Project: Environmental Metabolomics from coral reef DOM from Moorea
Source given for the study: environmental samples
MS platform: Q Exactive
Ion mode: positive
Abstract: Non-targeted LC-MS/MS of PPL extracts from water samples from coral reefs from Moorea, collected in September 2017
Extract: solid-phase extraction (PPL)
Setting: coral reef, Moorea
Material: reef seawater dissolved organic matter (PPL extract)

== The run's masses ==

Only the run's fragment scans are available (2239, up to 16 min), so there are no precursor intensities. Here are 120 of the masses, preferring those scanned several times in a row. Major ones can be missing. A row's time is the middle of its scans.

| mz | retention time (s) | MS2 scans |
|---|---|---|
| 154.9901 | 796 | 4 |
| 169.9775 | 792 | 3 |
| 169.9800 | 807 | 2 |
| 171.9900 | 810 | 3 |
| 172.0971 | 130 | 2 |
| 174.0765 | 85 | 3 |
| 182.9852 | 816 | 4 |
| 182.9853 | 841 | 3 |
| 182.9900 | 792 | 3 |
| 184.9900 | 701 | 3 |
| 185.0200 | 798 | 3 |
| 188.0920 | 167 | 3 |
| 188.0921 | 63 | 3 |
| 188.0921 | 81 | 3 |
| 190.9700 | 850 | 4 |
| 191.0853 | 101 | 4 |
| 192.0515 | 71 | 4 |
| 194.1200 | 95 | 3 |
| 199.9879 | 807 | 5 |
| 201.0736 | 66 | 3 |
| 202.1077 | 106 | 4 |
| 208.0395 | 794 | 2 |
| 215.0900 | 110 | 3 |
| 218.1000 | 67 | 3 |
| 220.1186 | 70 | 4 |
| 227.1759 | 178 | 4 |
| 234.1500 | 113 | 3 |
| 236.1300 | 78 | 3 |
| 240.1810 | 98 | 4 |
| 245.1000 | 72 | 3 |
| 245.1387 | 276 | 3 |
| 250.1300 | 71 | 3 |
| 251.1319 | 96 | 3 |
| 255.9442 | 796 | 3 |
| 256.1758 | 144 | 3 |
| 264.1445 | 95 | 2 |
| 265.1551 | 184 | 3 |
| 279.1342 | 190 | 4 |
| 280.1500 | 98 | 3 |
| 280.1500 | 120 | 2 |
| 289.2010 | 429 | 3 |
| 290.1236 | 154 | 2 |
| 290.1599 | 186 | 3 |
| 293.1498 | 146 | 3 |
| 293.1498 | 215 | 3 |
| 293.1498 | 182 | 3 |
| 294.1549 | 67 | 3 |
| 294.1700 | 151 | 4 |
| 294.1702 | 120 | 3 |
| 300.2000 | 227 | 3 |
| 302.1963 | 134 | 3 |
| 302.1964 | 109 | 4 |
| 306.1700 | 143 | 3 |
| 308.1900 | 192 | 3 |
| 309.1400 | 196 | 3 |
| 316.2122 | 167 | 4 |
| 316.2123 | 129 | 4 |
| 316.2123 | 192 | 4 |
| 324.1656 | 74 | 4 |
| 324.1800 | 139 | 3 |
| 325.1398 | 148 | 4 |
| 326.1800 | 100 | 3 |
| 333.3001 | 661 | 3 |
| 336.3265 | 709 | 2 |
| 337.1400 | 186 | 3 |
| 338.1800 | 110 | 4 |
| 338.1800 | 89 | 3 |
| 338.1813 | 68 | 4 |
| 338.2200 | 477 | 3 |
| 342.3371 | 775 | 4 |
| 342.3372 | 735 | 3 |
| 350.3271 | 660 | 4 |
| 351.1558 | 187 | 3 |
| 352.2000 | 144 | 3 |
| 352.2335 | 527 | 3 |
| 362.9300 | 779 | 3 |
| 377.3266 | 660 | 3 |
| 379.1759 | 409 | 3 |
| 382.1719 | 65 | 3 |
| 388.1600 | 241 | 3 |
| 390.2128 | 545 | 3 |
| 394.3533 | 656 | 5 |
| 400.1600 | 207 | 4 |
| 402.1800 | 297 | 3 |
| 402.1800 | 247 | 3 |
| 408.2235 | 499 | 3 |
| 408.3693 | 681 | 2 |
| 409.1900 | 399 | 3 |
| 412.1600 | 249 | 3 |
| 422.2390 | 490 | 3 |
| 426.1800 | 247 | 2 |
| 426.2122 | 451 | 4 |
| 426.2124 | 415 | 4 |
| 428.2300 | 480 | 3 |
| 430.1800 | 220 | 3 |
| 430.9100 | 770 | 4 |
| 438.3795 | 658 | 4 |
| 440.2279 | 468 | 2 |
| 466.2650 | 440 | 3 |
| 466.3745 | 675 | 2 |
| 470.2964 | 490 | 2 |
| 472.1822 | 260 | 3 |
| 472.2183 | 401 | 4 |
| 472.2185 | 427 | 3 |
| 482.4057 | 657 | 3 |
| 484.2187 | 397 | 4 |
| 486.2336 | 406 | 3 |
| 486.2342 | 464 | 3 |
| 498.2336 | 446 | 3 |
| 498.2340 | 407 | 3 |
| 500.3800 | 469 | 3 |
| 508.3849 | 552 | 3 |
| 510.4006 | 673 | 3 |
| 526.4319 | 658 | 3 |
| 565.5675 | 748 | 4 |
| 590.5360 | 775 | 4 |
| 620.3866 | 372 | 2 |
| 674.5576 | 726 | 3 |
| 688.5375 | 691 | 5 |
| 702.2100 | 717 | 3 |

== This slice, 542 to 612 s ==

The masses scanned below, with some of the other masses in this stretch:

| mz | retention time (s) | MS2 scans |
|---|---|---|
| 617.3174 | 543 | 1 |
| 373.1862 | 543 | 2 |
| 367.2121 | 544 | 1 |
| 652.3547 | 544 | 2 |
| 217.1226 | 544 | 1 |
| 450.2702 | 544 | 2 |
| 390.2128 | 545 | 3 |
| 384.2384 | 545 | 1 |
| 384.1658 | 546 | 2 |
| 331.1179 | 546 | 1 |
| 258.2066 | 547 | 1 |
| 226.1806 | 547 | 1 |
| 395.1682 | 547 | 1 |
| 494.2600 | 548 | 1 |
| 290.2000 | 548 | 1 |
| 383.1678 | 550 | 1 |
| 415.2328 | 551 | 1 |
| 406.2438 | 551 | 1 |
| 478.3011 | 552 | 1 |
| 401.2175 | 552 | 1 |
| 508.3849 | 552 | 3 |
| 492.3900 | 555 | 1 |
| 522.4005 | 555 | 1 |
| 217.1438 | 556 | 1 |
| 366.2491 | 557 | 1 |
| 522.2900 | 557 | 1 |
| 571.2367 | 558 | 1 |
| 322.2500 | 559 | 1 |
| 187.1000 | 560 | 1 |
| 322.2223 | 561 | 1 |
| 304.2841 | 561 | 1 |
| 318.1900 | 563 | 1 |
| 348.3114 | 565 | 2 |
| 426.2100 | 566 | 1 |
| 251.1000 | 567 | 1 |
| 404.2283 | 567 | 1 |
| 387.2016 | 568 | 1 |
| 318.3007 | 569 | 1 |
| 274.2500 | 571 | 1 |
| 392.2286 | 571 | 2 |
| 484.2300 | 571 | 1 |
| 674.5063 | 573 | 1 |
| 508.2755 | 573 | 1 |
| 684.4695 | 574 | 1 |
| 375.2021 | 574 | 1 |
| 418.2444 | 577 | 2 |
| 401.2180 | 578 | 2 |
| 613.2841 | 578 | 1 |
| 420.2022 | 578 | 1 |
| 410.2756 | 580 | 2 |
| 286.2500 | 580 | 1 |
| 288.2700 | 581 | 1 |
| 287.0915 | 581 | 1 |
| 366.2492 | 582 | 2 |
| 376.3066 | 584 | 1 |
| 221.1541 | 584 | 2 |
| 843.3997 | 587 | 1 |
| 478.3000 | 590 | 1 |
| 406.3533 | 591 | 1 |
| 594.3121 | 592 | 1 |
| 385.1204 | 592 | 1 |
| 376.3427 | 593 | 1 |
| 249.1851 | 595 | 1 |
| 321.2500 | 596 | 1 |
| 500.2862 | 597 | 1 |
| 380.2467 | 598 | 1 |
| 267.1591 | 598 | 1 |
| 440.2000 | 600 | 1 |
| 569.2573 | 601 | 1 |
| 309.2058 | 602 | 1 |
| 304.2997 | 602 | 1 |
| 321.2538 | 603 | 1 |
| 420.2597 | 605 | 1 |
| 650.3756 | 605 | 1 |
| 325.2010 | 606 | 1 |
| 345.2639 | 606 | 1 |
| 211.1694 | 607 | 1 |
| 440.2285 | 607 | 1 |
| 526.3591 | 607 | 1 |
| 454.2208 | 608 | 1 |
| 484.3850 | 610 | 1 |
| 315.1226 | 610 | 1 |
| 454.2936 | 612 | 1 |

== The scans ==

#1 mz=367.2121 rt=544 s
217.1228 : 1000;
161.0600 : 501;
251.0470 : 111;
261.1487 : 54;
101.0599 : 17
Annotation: Likely formula C20H30O6 ([M+H]+, ion C20H31O6+). (p = 0.75).
Annotated peaks: m/z 261.1487 C16H21O3+ (loss of C4H10O3); m/z 217.1228 C14H17O2+ (loss of C6H14O4); m/z 161.0600 C10H9O2+

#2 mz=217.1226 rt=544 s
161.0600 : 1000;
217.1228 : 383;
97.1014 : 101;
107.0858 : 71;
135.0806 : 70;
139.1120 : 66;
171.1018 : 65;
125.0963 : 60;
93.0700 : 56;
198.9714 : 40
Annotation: Composition C14H17O2+; not identified further. (p = 1.00).
Annotated peaks: m/z 217.1228 precursor; m/z 161.0600 C10H9O2+ (loss of C4H8); m/z 135.0806 C9H11O+ (loss of C5H6O); m/z 125.0963 C8H13O+ (loss of C6H4O); m/z 107.0858 C8H11+ (loss of C6H6O2); m/z 97.1014 C7H13+ (loss of C7H4O2); m/z 93.0700 C7H9+ (loss of C7H8O2)

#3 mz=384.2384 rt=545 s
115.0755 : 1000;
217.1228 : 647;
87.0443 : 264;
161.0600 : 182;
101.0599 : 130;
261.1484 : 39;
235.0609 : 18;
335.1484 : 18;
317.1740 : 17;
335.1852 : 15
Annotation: Appears at about the same time as scan 1, and together they fit one molecule, C20H30O6, as [M+H]+ there and [M+NH4]+ here. The ion is then C20H34NO6+.
Annotated peaks: m/z 161.0600 C10H9O2+; m/z 115.0755 C6H11O2+; m/z 101.0599 C5H9O2+; m/z 87.0443 C4H7O2+

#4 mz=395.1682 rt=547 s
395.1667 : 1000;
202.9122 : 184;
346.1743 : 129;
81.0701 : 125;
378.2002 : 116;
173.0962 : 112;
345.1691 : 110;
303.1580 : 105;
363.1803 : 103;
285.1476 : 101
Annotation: Best ion formula, uncertain: C18H28NaO8+. This scan alone may not settle the call. (p = 0.80).
Annotated peaks: m/z 395.1667 precursor; m/z 303.1580 C16H24NaO4+ (loss of C2H4O4); m/z 173.0962 C12H13O+; m/z 81.0701 C6H9+

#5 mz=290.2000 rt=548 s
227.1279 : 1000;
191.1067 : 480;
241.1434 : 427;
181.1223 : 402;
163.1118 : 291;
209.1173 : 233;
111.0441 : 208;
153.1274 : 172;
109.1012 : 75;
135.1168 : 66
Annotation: By mass alone: 153.1274 C10H17O+, 109.1012 C8H13+.

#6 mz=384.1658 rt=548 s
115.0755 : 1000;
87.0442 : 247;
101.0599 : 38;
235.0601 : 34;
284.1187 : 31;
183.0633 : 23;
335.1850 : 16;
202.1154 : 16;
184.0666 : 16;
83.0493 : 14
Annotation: Candidate ion formulas, none certain: C18H26NO8+, score 0.81. Top candidate: [M+NH4]+ of C18H22O8. Assuming C18H26NO8+: assigned product ions: 115.0755 C6H11O2+, 87.0442 C4H7O2+.

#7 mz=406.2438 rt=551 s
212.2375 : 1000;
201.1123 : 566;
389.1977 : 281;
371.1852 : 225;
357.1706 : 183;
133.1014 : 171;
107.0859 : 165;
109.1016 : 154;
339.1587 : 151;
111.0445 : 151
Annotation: Composition C19H36NO8+; not identified further. This scan alone may not settle the call. (p = 0.96).
Annotated peaks: m/z 212.2375 C14H30N+ (loss of C5H6O8); m/z 201.1123 C10H17O4+; m/z 133.1014 C10H13+; m/z 111.0445 C6H7O2+; m/z 109.1016 C8H13+; m/z 107.0859 C8H11+

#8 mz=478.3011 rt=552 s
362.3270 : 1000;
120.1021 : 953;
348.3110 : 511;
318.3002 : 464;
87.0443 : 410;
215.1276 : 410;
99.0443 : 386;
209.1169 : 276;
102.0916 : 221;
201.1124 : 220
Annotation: Best ion formula, uncertain: C23H44NO9+. (p = 0.72).
Annotated peaks: m/z 362.3270 C20H44NO4+ (loss of C3O5); m/z 348.3110 C19H42NO4+ (loss of C4H2O5); m/z 318.3002 C18H40NO3+ (loss of C5H4O6); m/z 215.1276 C11H19O4+; m/z 209.1169 C12H17O3+; m/z 201.1124 C10H17O4+; m/z 99.0443 C5H7O2+; m/z 87.0443 C4H7O2+

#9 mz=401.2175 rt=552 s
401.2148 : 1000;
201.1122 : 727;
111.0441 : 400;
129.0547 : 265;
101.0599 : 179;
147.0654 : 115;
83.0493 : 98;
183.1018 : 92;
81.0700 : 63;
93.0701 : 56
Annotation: The ion at 201.1122 would be the monomer if this is a proton-bound dimer. Candidate ion formulas, none certain: C20H33O8+, score 0.88. Assuming C20H33O8+: assigned ions: 201.1122 C10H17O4+, 183.1018 C10H15O3+, 147.0654 C6H11O4+, 129.0547 C6H9O3+, 111.0441 C6H7O2+, 101.0599 C5H9O2+, 93.0701 C7H9+, 83.0493 C5H7O+, 81.0700 C6H9+.

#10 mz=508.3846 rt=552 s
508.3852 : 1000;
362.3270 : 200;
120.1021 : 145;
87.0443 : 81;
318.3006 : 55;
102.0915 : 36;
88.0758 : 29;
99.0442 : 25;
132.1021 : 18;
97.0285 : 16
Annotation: Precursor loses C6H10O4 to 362.3270. Candidate ion formulas, none certain: C26H54NO8+, score 0.89. Assuming C26H54NO8+: fragment formulas: 362.3270 C20H44NO4+, 318.3006 C18H40NO3+, 99.0442 C5H7O2+, 97.0285 C5H5O2+, 87.0443 C4H7O2+.

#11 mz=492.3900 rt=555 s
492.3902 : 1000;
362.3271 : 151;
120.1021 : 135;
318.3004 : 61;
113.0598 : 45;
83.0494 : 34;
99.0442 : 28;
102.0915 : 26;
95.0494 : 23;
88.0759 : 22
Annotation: Likely formula C26H54NO7 ([M]+, ion C26H54NO7+). (p = 0.76).
Annotated peaks: m/z 492.3902 precursor; m/z 362.3271 C20H44NO4+ (loss of C6H10O3); m/z 318.3004 C18H40NO3+ (loss of C8H14O4); m/z 120.1021 C5H14NO2+; m/z 113.0598 C6H9O2+; m/z 102.0915 C5H12NO+; m/z 99.0442 C5H7O2+; m/z 95.0494 C6H7O+; m/z 88.0759 C4H10NO+; m/z 83.0494 C5H7O+

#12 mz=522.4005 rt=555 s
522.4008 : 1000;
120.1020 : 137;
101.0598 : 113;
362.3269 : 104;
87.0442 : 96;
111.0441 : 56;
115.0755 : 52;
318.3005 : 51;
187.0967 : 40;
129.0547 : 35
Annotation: Composition C27H56NO8+; not identified further. (p = 0.97).
Annotated peaks: m/z 522.4008 precursor; m/z 362.3269 C20H44NO4+ (loss of C7H12O4); m/z 318.3005 C18H40NO3+; m/z 187.0967 C9H15O4+; m/z 129.0547 C6H9O3+; m/z 120.1020 C5H14NO2+; m/z 115.0755 C6H11O2+; m/z 111.0441 C6H7O2+; m/z 101.0598 C5H9O2+; m/z 87.0442 C4H7O2+

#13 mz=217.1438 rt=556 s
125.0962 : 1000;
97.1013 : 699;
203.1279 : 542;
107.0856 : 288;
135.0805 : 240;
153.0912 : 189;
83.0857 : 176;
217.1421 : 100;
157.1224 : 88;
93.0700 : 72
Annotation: Likely Dimethyl azelate, COC(=O)CCCCCCCC(=O)OC (C11H20O4, [M+H]+). (p = 0.71).
Annotated peaks: m/z 217.1421 precursor; m/z 203.1279 C10H19O4+ (loss of CH2); m/z 157.1224 C9H17O2+ from *CCCCCCCC(=O)OC; m/z 153.0912 C9H13O2+; m/z 135.0805 C9H11O+; m/z 125.0962 C8H13O+ (loss of C3H8O3); m/z 107.0856 C8H11+; m/z 97.1013 C7H13+ (loss of C4H8O4); m/z 93.0700 C7H9+; m/z 83.0857 C6H11+ (loss of C5H10O4)
Candidates for C11H20O4 [M+H]+, with the chance of each: Dimethyl azelate, COC(=O)CCCCCCCC(=O)OC, p=71%; 10-Methoxy-10-oxodecanoic acid, COC(=O)CCCCCCCCC(=O)O, p=4%; other, p=25%

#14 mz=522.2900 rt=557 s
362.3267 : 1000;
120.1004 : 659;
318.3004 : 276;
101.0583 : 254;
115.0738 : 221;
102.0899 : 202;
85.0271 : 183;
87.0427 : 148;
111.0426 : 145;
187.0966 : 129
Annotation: Best ion formula, uncertain: C24H44NO11+. This scan alone may not settle the call.

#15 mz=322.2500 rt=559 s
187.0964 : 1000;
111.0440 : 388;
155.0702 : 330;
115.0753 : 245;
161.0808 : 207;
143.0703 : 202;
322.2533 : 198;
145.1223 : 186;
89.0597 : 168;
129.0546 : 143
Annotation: By mass alone: 145.1223 C8H17O2+, 115.0753 C6H11O2+, 111.0440 C6H7O2+, 89.0597 C4H9O2+.

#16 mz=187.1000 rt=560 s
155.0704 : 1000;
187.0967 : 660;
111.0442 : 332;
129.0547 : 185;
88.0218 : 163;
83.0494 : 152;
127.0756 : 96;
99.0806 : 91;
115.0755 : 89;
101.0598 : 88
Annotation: No confident match or formula.

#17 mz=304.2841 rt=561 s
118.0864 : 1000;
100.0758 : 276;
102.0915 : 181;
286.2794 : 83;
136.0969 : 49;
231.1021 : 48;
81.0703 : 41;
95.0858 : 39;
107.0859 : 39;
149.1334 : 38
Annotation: By mass alone: 118.0864 C5H12NO2+, 102.0915 C5H12NO+, 100.0758 C5H10NO+. Candidate ion formulas, none certain: C17H38NO3+, score 0.43.

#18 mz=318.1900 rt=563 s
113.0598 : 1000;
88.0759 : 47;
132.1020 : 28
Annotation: Best ion formula, uncertain: C15H28NO6+. This scan alone may not settle the call. (p = 0.68).
Annotated peaks: m/z 113.0598 C6H9O2+; m/z 88.0759 C4H10NO+

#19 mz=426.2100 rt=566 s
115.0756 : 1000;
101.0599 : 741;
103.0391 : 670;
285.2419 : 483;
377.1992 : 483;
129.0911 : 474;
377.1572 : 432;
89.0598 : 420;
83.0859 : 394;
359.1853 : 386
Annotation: By mass alone: 129.0911 C7H13O2+, 115.0756 C6H11O2+, 103.0391 C4H7O3+, 101.0599 C5H9O2+, 89.0598 C4H9O2+, 83.0859 C6H11+.

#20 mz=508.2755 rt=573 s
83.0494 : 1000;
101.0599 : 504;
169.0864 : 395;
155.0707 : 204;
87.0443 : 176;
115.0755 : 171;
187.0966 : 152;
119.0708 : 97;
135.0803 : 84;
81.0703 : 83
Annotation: Likely formula C23H38O11 ([M+NH4]+, ion C23H42NO11+). (p = 0.96). Class: Carboxylic acids and derivatives.
Annotated peaks: m/z 187.0966 C9H15O4+; m/z 169.0864 C9H13O3+; m/z 155.0707 C8H11O3+; m/z 135.0803 C9H11O+; m/z 119.0708 C5H11O3+; m/z 115.0755 C6H11O2+; m/z 101.0599 C5H9O2+; m/z 87.0443 C4H7O2+; m/z 83.0494 C5H7O+; m/z 81.0703 C6H9+

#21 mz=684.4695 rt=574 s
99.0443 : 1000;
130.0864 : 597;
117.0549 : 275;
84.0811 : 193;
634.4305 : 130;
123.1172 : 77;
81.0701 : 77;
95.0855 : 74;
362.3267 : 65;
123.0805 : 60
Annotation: Best ion formula, uncertain: C37H66NO10+. This ion alone may not settle the call. (p = 0.55).
Annotated peaks: m/z 634.4305 C36H60NO8+; m/z 362.3267 C20H44NO4+; m/z 130.0864 C6H12NO2+; m/z 123.1172 C9H15+; m/z 123.0805 C8H11O+; m/z 117.0549 C5H9O3+; m/z 99.0443 C5H7O2+; m/z 95.0855 C7H11+; m/z 84.0811 C5H10N+; m/z 81.0701 C6H9+

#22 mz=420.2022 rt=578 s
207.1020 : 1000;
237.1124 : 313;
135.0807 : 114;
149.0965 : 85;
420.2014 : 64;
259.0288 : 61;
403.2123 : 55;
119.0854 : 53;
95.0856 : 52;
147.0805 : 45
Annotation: Likely formula C22H26O7 ([M+NH4]+, ion C22H30NO7+). (p = 0.94). Class: Benzene and substituted derivatives.
Annotated peaks: m/z 420.2014 precursor; m/z 237.1124 C13H17O4+ (loss of C9H13NO3); m/z 207.1020 C12H15O3+; m/z 149.0965 C10H13O+; m/z 147.0805 C10H11O+; m/z 135.0807 C9H11O+; m/z 119.0854 C9H11+; m/z 95.0856 C7H11+

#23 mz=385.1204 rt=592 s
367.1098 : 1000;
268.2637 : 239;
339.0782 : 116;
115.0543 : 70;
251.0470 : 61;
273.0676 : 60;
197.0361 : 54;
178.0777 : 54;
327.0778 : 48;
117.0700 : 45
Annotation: Likely formula C21H21O5P ([M+H]+, ion C21H22O5P+). (p = 0.96).
Annotated peaks: m/z 367.1098 C21H20O4P+ (loss of H2O); m/z 339.0782 C19H16O4P+ (loss of C2H6O); m/z 327.0778 C18H16O4P+ (loss of C3H6O); m/z 273.0676 C15H14O3P+ (loss of C6H8O2); m/z 251.0470 C12H12O4P+ (loss of C9H10O); m/z 197.0361 C9H10O3P+ (loss of C12H12O2); m/z 117.0700 C9H9+; m/z 115.0543 C9H7+

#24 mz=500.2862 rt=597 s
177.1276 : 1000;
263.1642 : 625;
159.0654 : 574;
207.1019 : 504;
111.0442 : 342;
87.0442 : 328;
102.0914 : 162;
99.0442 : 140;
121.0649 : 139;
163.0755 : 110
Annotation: Likely formula C25H38O9 ([M+NH4]+, ion C25H42NO9+). (p = 0.94).
Annotated peaks: m/z 263.1642 C16H23O3+; m/z 207.1019 C12H15O3+; m/z 177.1276 C12H17O+; m/z 163.0755 C10H11O2+; m/z 159.0654 C7H11O4+; m/z 121.0649 C8H9O+; m/z 111.0442 C6H7O2+; m/z 99.0442 C5H7O2+; m/z 87.0442 C4H7O2+

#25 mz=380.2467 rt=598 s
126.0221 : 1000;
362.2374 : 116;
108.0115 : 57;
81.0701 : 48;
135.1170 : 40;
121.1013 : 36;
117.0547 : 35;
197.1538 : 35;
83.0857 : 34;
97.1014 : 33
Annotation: Likely formula C18H37NO5S ([M+H]+, ion C18H38NO5S+). (p = 0.96).
Annotated peaks: m/z 362.2374 C18H36NO4S+ (loss of H2O); m/z 126.0221 C2H8NO3S+; m/z 108.0115 C2H6NO2S+; m/z 81.0701 C6H9+

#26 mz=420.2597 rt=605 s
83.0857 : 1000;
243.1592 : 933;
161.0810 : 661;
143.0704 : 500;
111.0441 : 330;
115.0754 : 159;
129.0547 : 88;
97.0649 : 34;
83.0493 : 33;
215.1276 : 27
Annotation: Likely formula C20H34O8 ([M+NH4]+, ion C20H38NO8+). (p = 1.00).
Annotated peaks: m/z 243.1592 C13H23O4+ (loss of C7H15NO4); m/z 161.0810 C7H13O4+; m/z 143.0704 C7H11O3+; m/z 129.0547 C6H9O3+; m/z 115.0754 C6H11O2+; m/z 111.0441 C6H7O2+; m/z 83.0857 C6H11+

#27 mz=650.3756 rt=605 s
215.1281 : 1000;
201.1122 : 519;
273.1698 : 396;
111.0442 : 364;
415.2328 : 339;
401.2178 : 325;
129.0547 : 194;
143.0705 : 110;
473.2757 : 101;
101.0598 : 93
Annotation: Likely formula C31H52O13 ([M+NH4]+, ion C31H56NO13+). (p = 0.87).
Annotated peaks: m/z 473.2757 C24H41O9+ (loss of C7H15NO4); m/z 415.2328 C21H35O8+; m/z 401.2178 C20H33O8+; m/z 273.1698 C14H25O5+; m/z 215.1281 C11H19O4+; m/z 201.1122 C10H17O4+; m/z 143.0705 C7H11O3+; m/z 129.0547 C6H9O3+; m/z 111.0442 C6H7O2+; m/z 101.0598 C5H9O2+

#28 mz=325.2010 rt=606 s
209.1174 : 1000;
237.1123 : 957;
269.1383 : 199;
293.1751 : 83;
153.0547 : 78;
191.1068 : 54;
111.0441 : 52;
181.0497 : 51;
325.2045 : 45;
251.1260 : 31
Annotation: Likely formula C18H28O5 ([M+H]+, ion C18H29O5+). (p = 0.84).
Annotated peaks: m/z 325.2045 precursor; m/z 293.1751 C17H25O4+ (loss of CH4O); m/z 269.1383 C14H21O5+ (loss of C4H8); m/z 237.1123 C13H17O4+ (loss of C5H12O); m/z 209.1174 C12H17O3+ (loss of C6H12O2); m/z 191.1068 C12H15O2+ (loss of C6H14O3); m/z 181.0497 C9H9O4+ (loss of C9H20O); m/z 153.0547 C8H9O3+ (loss of C10H20O2); m/z 111.0441 C6H7O2+

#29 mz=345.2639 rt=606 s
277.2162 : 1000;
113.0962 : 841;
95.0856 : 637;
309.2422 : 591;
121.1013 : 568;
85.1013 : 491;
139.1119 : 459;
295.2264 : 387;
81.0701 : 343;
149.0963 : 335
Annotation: A weak lead: FA 18:1;O3 methyl ester, C19H36O5, [M+H]+. (p = 0.54).
Annotated peaks: m/z 309.2422 C19H33O3+ (loss of 2 H2O); m/z 295.2264 C18H31O3+; m/z 277.2162 C18H29O2+; m/z 149.0963 C10H13O+; m/z 139.1119 C9H15O+; m/z 121.1013 C9H13+; m/z 113.0962 C7H13O+; m/z 95.0856 C7H11+; m/z 85.1013 C6H13+; m/z 81.0701 C6H9+

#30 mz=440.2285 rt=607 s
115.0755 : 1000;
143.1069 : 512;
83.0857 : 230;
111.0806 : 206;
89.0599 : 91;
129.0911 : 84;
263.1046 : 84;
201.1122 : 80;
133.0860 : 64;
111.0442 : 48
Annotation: Best ion formula, uncertain: C22H34NO8+. This ion alone may not settle the call. (p = 0.66).
Annotated peaks: m/z 201.1122 C10H17O4+; m/z 143.1069 C8H15O2+; m/z 133.0860 C6H13O3+; m/z 129.0911 C7H13O2+; m/z 115.0755 C6H11O2+; m/z 111.0806 C7H11O+; m/z 111.0442 C6H7O2+; m/z 89.0599 C4H9O2+; m/z 83.0857 C6H11+

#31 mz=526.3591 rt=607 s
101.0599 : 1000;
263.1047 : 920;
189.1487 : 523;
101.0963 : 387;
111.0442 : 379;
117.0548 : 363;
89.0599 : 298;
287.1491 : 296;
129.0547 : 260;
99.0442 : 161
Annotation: [M+NH4]+ of C25H48O10; a weak lead is bis[2-[2-(2-butoxyethoxy)ethoxy]ethyl] pentanedioate, CCCCOCCOCCOCCOC(=O)CCCC(=O)OCCOCCOCCOCCCC or something close to it. (p = 0.51).
Annotated peaks: m/z 287.1491 C14H23O6+; m/z 189.1487 C10H21O3+; m/z 129.0547 C6H9O3+; m/z 117.0548 C5H9O3+; m/z 111.0442 C6H7O2+; m/z 101.0963 C6H13O+; m/z 101.0599 C5H9O2+; m/z 99.0442 C5H7O2+; m/z 89.0599 C4H9O2+
Candidates for C25H48O10 [M+NH4]+, with the chance of each: bis[2-[2-(2-butoxyethoxy)ethoxy]ethyl] pentanedioate, CCCCOCCOCCOCCOC(=O)CCCC(=O)OCCOCCOCCOCCCC, p=16%; other, p=84%

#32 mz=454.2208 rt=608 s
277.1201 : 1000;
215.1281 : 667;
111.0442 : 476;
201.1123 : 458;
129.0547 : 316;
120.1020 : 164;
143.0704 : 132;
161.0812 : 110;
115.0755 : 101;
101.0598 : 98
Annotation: By mass alone: 161.0812 C7H13O4+, 143.0704 C7H11O3+, 129.0547 C6H9O3+, 120.1020 C5H14NO2+, 115.0755 C6H11O2+, 111.0442 C6H7O2+, 101.0598 C5H9O2+. Candidate ion formulas, none certain: C19H37NO9P+, score 0.23.

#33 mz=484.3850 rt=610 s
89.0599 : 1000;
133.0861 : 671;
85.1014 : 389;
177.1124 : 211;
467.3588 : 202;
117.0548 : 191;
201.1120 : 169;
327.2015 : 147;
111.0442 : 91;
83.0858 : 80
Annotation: Likely formula C24H50O8 ([M+NH4]+, ion C24H54NO8+). (p = 0.98). Class: Organooxygen compounds.
Annotated peaks: m/z 467.3588 C24H51O8+ (loss of NH3); m/z 327.2015 C14H31O8+ (loss of C10H23N); m/z 201.1120 C10H17O4+; m/z 177.1124 C8H17O4+; m/z 133.0861 C6H13O3+; m/z 117.0548 C5H9O3+; m/z 111.0442 C6H7O2+; m/z 89.0599 C4H9O2+; m/z 85.1014 C6H13+; m/z 83.0858 C6H11+
Candidates for C24H50O8 [M+NH4]+, with the chance of each: CCCCCCCCCCOCCOCCOCCOCCOCCOCCOCCO, p=50%; other, p=50%

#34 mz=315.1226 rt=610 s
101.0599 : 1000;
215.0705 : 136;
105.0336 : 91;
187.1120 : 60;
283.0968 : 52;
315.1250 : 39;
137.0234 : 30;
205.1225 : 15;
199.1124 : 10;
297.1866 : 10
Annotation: Likely formula C18H18O5 ([M+H]+, ion C18H19O5+). (p = 0.82).
Annotated peaks: m/z 315.1250 precursor; m/z 283.0968 C17H15O4+ (loss of CH4O); m/z 215.0705 C13H11O3+ (loss of C5H8O2); m/z 187.1120 C13H15O+ (loss of C5H4O4); m/z 105.0336 C7H5O+; m/z 101.0599 C5H9O2+
Candidates for C18H18O5 [M+H]+, with the chance of each: methyl 4-(4-benzoyl-3-hydroxyphenoxy)butanoate, COC(=O)CCCOc1ccc(C(=O)c2ccccc2)c(O)c1, p=41%; other, p=59%

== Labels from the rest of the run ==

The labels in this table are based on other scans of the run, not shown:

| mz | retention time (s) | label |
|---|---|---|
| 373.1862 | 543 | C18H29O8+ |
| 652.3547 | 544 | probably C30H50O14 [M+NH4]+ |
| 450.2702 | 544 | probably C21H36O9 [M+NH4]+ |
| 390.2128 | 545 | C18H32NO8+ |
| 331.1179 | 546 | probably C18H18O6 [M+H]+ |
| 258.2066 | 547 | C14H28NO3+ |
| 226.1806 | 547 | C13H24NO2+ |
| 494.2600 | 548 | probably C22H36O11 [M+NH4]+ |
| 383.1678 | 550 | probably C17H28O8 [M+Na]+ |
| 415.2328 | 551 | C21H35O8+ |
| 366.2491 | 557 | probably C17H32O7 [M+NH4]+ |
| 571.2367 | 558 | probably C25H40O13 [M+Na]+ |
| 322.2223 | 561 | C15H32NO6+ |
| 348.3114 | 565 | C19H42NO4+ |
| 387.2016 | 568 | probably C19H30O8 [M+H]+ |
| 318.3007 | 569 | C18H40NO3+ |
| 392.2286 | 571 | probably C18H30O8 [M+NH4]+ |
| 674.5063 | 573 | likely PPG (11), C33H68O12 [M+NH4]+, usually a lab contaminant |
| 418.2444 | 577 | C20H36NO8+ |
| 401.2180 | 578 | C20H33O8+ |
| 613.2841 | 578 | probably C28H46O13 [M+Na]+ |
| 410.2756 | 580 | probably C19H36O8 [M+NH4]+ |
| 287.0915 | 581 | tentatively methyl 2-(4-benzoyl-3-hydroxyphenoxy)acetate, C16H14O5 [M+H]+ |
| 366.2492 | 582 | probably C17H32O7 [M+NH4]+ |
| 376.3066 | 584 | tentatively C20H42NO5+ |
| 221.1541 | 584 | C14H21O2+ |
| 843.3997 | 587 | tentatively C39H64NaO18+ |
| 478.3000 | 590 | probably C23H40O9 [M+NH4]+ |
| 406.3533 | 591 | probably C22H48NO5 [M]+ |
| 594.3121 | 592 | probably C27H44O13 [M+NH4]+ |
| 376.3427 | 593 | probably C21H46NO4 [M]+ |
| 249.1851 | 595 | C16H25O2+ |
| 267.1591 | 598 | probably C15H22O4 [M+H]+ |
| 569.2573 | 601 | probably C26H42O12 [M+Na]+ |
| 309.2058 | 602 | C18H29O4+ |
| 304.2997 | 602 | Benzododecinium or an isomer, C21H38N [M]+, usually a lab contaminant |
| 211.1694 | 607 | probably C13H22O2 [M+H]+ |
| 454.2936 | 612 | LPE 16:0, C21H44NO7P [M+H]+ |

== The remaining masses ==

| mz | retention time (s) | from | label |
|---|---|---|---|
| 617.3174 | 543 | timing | probably [M+H-H2O]+ of the molecule that gives 652.3547 (C30H50O14) |
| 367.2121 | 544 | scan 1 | probably C20H30O6 [M+H]+ |
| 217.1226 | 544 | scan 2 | C14H17O2+ |
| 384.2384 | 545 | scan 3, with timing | probably [M+NH4]+ of the molecule that gives 367.2121 (C20H30O6) |
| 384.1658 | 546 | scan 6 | unknown |
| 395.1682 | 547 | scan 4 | tentatively C18H28NaO8+ |
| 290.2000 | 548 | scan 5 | unknown |
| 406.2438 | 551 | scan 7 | probably C19H36NO8+ |
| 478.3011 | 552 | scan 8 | tentatively C23H44NO9+ |
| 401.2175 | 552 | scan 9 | unknown |
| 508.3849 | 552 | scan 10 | unknown |
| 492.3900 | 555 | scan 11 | probably C26H54NO7 [M]+ |
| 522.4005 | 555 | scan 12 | C27H56NO8+ |
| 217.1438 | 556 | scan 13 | likely Dimethyl azelate, C11H20O4 [M+H]+ |
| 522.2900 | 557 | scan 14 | tentatively C24H44NO11+ |
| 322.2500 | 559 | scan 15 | unknown |
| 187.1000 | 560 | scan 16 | unknown |
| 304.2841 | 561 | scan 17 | unknown |
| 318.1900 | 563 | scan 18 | tentatively C15H28NO6+ |
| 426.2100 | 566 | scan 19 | unknown |
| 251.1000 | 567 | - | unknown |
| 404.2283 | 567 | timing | probably [M+NH4]+ of the molecule that gives 387.2016 (C19H30O8) |
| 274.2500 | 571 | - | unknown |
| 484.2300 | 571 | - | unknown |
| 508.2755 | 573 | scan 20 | probably C23H38O11 [M+NH4]+ |
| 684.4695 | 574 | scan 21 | tentatively C37H66NO10+ |
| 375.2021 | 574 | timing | probably [M+H]+ of the molecule that gives 392.2286 (C18H30O8) |
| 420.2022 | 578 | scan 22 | probably C22H26O7 [M+NH4]+ |
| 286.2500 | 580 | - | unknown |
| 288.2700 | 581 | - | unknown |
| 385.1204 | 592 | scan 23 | probably C21H21O5P [M+H]+ |
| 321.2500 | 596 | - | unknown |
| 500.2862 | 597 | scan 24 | probably C25H38O9 [M+NH4]+ |
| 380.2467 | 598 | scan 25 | probably C18H37NO5S [M+H]+ |
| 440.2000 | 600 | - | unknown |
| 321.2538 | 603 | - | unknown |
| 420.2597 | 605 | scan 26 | probably C20H34O8 [M+NH4]+ |
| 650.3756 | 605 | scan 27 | probably C31H52O13 [M+NH4]+ |
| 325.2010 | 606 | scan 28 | probably C18H28O5 [M+H]+ |
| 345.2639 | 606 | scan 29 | tentatively FA 18:1;O3 methyl ester, C19H36O5 [M+H]+ |
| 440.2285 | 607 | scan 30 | tentatively C22H34NO8+ |
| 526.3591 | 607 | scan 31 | tentatively bis[2-[2-(2-butoxyethoxy)ethoxy]ethyl] pentanedioate or an isomer, C25H48O10 [M+NH4]+, usually a lab contaminant |
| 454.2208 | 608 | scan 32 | unknown |
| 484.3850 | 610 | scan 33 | probably C24H50O8 [M+NH4]+ |
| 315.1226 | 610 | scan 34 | probably C18H18O5 [M+H]+ |

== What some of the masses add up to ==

- At 544 s, 2 masses probably come from one molecule, C20H30O6: 367.2121 [M+H]+ and 384.2384 [M+NH4]+.
- At 544 s, 2 masses probably come from one molecule, C30H50O14: 652.3547 [M+NH4]+ and 617.3174 [M+H-H2O]+.
- At 568 s, 2 masses probably come from one molecule, C19H30O8: 387.2016 [M+H]+ and 404.2283 [M+NH4]+.
- At 571 s, 2 masses probably come from one molecule, C18H30O8: 392.2286 [M+NH4]+ and 375.2021 [M+H]+.